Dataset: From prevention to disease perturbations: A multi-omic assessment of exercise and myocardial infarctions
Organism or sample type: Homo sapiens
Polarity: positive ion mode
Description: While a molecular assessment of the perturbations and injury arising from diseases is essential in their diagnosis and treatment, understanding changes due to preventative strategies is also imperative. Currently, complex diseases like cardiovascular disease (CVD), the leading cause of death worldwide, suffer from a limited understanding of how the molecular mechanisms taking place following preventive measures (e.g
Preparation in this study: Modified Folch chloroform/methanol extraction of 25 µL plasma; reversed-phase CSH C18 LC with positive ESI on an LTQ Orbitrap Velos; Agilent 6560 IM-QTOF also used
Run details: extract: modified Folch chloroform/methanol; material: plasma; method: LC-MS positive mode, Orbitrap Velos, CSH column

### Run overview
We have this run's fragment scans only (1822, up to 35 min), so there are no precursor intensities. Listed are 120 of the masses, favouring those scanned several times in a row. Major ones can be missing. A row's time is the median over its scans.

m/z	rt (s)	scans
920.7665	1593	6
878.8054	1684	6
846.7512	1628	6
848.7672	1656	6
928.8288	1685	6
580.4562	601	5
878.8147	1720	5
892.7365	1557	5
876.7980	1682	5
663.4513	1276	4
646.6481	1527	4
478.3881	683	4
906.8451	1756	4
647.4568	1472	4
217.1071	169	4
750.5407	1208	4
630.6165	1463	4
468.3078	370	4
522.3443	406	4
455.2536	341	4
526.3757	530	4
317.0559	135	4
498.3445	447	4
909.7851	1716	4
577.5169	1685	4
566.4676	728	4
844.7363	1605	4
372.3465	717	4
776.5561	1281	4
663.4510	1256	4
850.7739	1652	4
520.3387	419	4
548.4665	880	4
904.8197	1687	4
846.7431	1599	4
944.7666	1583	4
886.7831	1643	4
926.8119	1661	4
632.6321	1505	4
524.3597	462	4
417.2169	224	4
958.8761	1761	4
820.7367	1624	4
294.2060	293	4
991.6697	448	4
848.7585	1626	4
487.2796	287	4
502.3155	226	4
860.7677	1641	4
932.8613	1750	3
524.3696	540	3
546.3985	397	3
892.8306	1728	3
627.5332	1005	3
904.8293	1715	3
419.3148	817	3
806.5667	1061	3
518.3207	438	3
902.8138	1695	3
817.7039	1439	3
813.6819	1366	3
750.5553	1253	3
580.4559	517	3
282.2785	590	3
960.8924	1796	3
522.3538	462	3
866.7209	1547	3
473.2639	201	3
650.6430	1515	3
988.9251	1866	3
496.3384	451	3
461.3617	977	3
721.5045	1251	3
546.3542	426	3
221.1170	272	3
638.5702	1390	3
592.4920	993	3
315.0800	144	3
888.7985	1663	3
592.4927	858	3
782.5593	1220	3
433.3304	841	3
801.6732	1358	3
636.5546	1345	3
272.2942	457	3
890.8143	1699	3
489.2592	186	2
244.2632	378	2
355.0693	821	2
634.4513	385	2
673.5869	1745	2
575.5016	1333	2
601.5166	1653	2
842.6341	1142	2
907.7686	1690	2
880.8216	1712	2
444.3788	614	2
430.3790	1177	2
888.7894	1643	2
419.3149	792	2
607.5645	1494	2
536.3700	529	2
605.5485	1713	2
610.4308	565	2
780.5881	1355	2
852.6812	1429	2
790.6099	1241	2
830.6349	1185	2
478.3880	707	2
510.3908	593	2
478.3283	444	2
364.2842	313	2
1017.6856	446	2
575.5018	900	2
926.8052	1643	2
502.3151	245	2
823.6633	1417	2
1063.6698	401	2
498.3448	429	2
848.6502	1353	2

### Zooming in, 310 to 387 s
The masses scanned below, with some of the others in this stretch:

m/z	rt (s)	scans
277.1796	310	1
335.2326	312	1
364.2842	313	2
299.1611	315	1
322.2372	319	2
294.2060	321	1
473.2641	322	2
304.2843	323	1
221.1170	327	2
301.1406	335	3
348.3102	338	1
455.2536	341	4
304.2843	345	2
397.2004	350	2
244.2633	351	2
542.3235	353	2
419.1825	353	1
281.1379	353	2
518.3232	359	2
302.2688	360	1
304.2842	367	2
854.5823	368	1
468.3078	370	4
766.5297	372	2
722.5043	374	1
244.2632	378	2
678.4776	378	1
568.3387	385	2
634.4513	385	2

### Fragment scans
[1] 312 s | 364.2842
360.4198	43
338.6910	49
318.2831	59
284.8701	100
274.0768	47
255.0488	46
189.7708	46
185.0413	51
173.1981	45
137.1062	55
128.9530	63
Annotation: Best ion formula, uncertain: C22H38NO3+. This scan alone may not settle the call.

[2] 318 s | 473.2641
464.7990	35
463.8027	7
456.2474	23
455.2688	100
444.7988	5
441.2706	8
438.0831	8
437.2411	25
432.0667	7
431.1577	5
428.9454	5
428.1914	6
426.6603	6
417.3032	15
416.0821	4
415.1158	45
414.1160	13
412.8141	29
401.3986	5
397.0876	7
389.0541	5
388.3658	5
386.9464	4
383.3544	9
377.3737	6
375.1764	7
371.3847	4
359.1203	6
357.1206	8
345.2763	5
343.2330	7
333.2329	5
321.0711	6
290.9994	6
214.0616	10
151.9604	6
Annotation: Best ion formula, uncertain: C26H37N2O6+. This scan alone may not settle the call. Some main peaks are unassigned, so the spectrum may be mixed.

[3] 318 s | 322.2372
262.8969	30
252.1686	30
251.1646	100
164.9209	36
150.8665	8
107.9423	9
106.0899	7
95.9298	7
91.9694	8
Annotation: Best ion formula, uncertain: C19H32NO3+. This scan alone may not settle the call. Estimated probability 0.83.
Fragment ions:
  m/z 251.1646 C15H23O3+

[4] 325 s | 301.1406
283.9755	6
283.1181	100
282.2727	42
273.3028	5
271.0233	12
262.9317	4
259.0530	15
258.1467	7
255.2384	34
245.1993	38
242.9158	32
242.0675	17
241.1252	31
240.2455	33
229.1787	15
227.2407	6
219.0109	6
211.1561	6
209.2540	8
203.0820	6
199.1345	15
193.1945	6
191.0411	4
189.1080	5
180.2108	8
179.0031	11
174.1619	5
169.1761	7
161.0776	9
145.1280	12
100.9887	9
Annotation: Best ion formula, uncertain: C16H22NaO4+. This scan alone may not settle the call.

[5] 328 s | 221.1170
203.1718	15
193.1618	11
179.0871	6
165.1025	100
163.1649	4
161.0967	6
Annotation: The ion is C13H17O3+. This scan alone may not settle the call. Some main peaks are unassigned, so the spectrum may be mixed.

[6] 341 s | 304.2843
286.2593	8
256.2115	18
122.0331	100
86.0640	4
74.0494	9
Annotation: Best ion formula, uncertain: C17H38NO3+. This scan alone may not settle the call. Some main peaks are unassigned, so the spectrum may be mixed.

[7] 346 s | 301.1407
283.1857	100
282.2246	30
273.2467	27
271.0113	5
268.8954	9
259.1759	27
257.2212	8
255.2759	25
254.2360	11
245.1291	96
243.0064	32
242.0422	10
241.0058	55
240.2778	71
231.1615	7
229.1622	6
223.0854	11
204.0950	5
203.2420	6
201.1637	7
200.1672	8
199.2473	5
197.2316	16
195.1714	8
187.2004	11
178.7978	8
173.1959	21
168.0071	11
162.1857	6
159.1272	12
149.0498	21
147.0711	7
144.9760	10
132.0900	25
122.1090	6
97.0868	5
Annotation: Best ion formula, uncertain: C16H22NaO4+. This scan alone may not settle the call.

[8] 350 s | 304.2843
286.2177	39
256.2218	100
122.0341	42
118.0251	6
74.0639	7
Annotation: Best ion formula, uncertain: C17H38NO3+. This scan alone may not settle the call. Some main peaks are unassigned, so the spectrum may be mixed.

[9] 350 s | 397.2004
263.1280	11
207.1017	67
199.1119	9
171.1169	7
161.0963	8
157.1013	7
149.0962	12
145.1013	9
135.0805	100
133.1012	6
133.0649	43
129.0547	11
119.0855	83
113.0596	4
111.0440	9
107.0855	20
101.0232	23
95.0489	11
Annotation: Best ion formula, uncertain: C24H29O5+. Estimated probability 0.58.
Ranked candidates for C24H30O6 [M+H-H2O]+:
  Dimethyldibenzylidene sorbitol, Cc1ccc(C2OC3COC(c4ccc(C)c(C)c4)OC3C(C(O)CO)O2)cc1C (0.10)
  Cc1cc(C)cc(C2OC3COC(c4cc(C)cc(C)c4)OC3C(C(O)CO)O2)c1 (0.03)
  none of these (0.87)
Fragment ions:
  m/z 263.1280 C15H19O4+
  m/z 207.1017 C12H15O3+
  m/z 199.1119 C14H15O+
  m/z 171.1169 C13H15+
  m/z 161.0963 C11H13O+
  m/z 157.1013 C12H13+
  m/z 149.0962 C10H13O+
  m/z 145.1013 C11H13+
  m/z 135.0805 C9H11O+
  m/z 133.1012 C10H13+
  m/z 133.0649 C9H9O+
  m/z 129.0547 C6H9O3+
  m/z 119.0855 C9H11+
  m/z 113.0596 C6H9O2+
  m/z 111.0440 C6H7O2+
  m/z 107.0855 C8H11+
  m/z 101.0232 C4H5O3+
  m/z 95.0489 C6H7O+

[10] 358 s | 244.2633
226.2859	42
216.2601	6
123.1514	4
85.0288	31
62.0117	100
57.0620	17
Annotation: Best ion formula, uncertain: C15H34NO+. This scan alone may not settle the call. Some main peaks are unassigned, so the spectrum may be mixed.

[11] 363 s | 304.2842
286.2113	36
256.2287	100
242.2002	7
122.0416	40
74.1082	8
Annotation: Best ion formula, uncertain: C17H38NO3+. This scan alone may not settle the call.

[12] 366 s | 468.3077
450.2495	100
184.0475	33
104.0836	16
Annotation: The ion is C22H47NO7P+. This scan alone may not settle the call. Some main peaks are unassigned, so the spectrum may be mixed.

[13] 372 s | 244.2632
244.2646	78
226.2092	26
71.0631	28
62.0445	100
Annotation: Best ion formula, uncertain: C15H34NO+. Some main peaks are unassigned, so the spectrum may be mixed.

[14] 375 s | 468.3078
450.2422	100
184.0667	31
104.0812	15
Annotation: The ion is C22H47NO7P+. This scan alone may not settle the call. Some main peaks are unassigned, so the spectrum may be mixed.

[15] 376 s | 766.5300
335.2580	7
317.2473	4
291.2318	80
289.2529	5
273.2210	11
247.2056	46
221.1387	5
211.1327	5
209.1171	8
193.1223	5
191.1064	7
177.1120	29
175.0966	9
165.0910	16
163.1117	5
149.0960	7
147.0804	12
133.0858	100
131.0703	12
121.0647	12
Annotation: [M+NH4]+ of C39H72O13; a weak lead is CCCCCCCCCc1ccc(OCCOCCOCCOCCOCCOCCOCCOCCOCCOCCOCCOCCO)cc1 or something close to it. Estimated probability 0.53. Class: Phenol ethers.
Ranked candidates for C39H72O13 [M+NH4]+:
  CCCCCCCCCc1ccc(OCCOCCOCCOCCOCCOCCOCCOCCOCCOCCOCCOCCO)cc1 (0.36)
  CCC(C)CCC(CC)c1ccc(OCCOCCOCCOCCOCCOCCOCCOCCOCCOCCOCCOCCO)cc1 (0.04)
  CCCCCCC(C)(C)c1ccc(OCCOCCOCCOCCOCCOCCOCCOCCOCCOCCOCCOCCO)cc1 (0.03)
  none of these (0.57)
Fragment ions:
  m/z 335.2580 C21H35O3+
  m/z 317.2473 C21H33O2+
  m/z 291.2318 C19H31O2+
  m/z 289.2529 C20H33O+
  m/z 273.2210 C19H29O+
  m/z 247.2056 C17H27O+
  m/z 221.1387 C10H21O5+
  m/z 211.1327 C12H19O3+
  m/z 209.1171 C12H17O3+
  m/z 193.1223 C12H17O2+
  m/z 191.1064 C12H15O2+
  m/z 177.1120 C8H17O4+
  m/z 175.0966 C8H15O4+
  m/z 165.0910 C10H13O2+
  m/z 163.1117 C11H15O+
  m/z 149.0960 C10H13O+
  m/z 147.0804 C10H11O+
  m/z 133.0858 C6H13O3+
  m/z 131.0703 C6H11O3+
  m/z 121.0647 C8H9O+

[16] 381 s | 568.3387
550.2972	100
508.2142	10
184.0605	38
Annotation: The ion is C30H51NO7P+. This scan alone may not settle the call. Some main peaks are unassigned, so the spectrum may be mixed.

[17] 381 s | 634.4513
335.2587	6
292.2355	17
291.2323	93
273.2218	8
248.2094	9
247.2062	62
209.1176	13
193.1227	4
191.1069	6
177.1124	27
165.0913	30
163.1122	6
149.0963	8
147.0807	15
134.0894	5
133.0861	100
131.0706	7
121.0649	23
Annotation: Tentatively Nonoxynol-9, CCCCCCCCCc1ccc(OCCOCCOCCOCCOCCOCCOCCOCCOCCO)cc1 (C33H60O10, [M+NH4]+). Estimated probability 0.53.
Ranked candidates for C33H60O10 [M+NH4]+:
  Nonoxynol-9, CCCCCCCCCc1ccc(OCCOCCOCCOCCOCCOCCOCCOCCOCCO)cc1 (0.53)
  CCC(C)CCC(CC)c1ccc(OCCOCCOCCOCCOCCOCCOCCOCCOCCO)cc1 (0.07)
  CCC(C)CC(C)(CC)c1ccc(OCCOCCOCCOCCOCCOCCOCCOCCOCCO)cc1 (0.06)
  CCCCCCC(C)(C)c1ccc(OCCOCCOCCOCCOCCOCCOCCOCCOCCO)cc1 (0.05)
  none of these (0.29)
Fragment ions:
  m/z 335.2587 C21H35O3+
  m/z 291.2323 C19H31O2+
  m/z 273.2218 C19H29O+
  m/z 247.2062 C17H27O+
  m/z 209.1176 C12H17O3+
  m/z 193.1227 C12H17O2+
  m/z 191.1069 C12H15O2+
  m/z 177.1124 C8H17O4+
  m/z 165.0913 C10H13O2+
  m/z 163.1122 C11H15O+
  m/z 149.0963 C10H13O+
  m/z 147.0807 C10H11O+
  m/z 133.0861 C6H13O3+
  m/z 131.0706 C6H11O3+
  m/z 121.0649 C8H9O+

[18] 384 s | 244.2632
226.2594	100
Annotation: Best ion formula, uncertain: C15H34NO+.

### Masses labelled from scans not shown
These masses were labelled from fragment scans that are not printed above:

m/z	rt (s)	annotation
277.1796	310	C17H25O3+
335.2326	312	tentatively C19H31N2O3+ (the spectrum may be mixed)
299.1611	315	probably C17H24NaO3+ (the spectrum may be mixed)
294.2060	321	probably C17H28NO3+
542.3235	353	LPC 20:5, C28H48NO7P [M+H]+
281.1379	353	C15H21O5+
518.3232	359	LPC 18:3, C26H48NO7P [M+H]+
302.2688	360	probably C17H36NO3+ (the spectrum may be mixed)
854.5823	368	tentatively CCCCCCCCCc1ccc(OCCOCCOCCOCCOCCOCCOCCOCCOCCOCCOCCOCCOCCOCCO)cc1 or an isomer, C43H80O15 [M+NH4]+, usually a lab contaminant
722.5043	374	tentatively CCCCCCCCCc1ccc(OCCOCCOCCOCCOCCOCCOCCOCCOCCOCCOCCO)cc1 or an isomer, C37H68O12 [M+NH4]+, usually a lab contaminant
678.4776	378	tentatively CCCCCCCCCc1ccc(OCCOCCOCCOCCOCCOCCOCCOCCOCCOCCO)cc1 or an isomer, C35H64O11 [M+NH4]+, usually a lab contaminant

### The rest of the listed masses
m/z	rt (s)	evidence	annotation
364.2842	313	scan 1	tentatively C22H38NO3+
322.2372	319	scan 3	tentatively C19H32NO3+
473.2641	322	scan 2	tentatively C26H37N2O6+ (the spectrum may be mixed)
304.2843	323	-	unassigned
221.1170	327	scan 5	probably C13H17O3+ (the spectrum may be mixed)
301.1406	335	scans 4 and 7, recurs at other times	tentatively C16H22NaO4+ (perhaps background, or a peak's tail)
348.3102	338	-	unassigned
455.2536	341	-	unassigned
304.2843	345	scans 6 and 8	tentatively C17H38NO3+ (the spectrum may be mixed)
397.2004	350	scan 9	tentatively C24H29O5+
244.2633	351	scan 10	tentatively C15H34NO+ (the spectrum may be mixed)
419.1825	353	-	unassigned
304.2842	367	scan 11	tentatively C17H38NO3+
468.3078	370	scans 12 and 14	probably C22H47NO7P+ (the spectrum may be mixed)
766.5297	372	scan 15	tentatively CCCCCCCCCc1ccc(OCCOCCOCCOCCOCCOCCOCCOCCOCCOCCOCCOCCO)cc1 or an isomer, C39H72O13 [M+NH4]+, usually a lab contaminant
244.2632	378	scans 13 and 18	tentatively C15H34NO+ (the spectrum may be mixed)
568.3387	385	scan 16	probably C30H51NO7P+ (the spectrum may be mixed)
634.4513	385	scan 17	tentatively Nonoxynol-9, C33H60O10 [M+NH4]+, usually a lab contaminant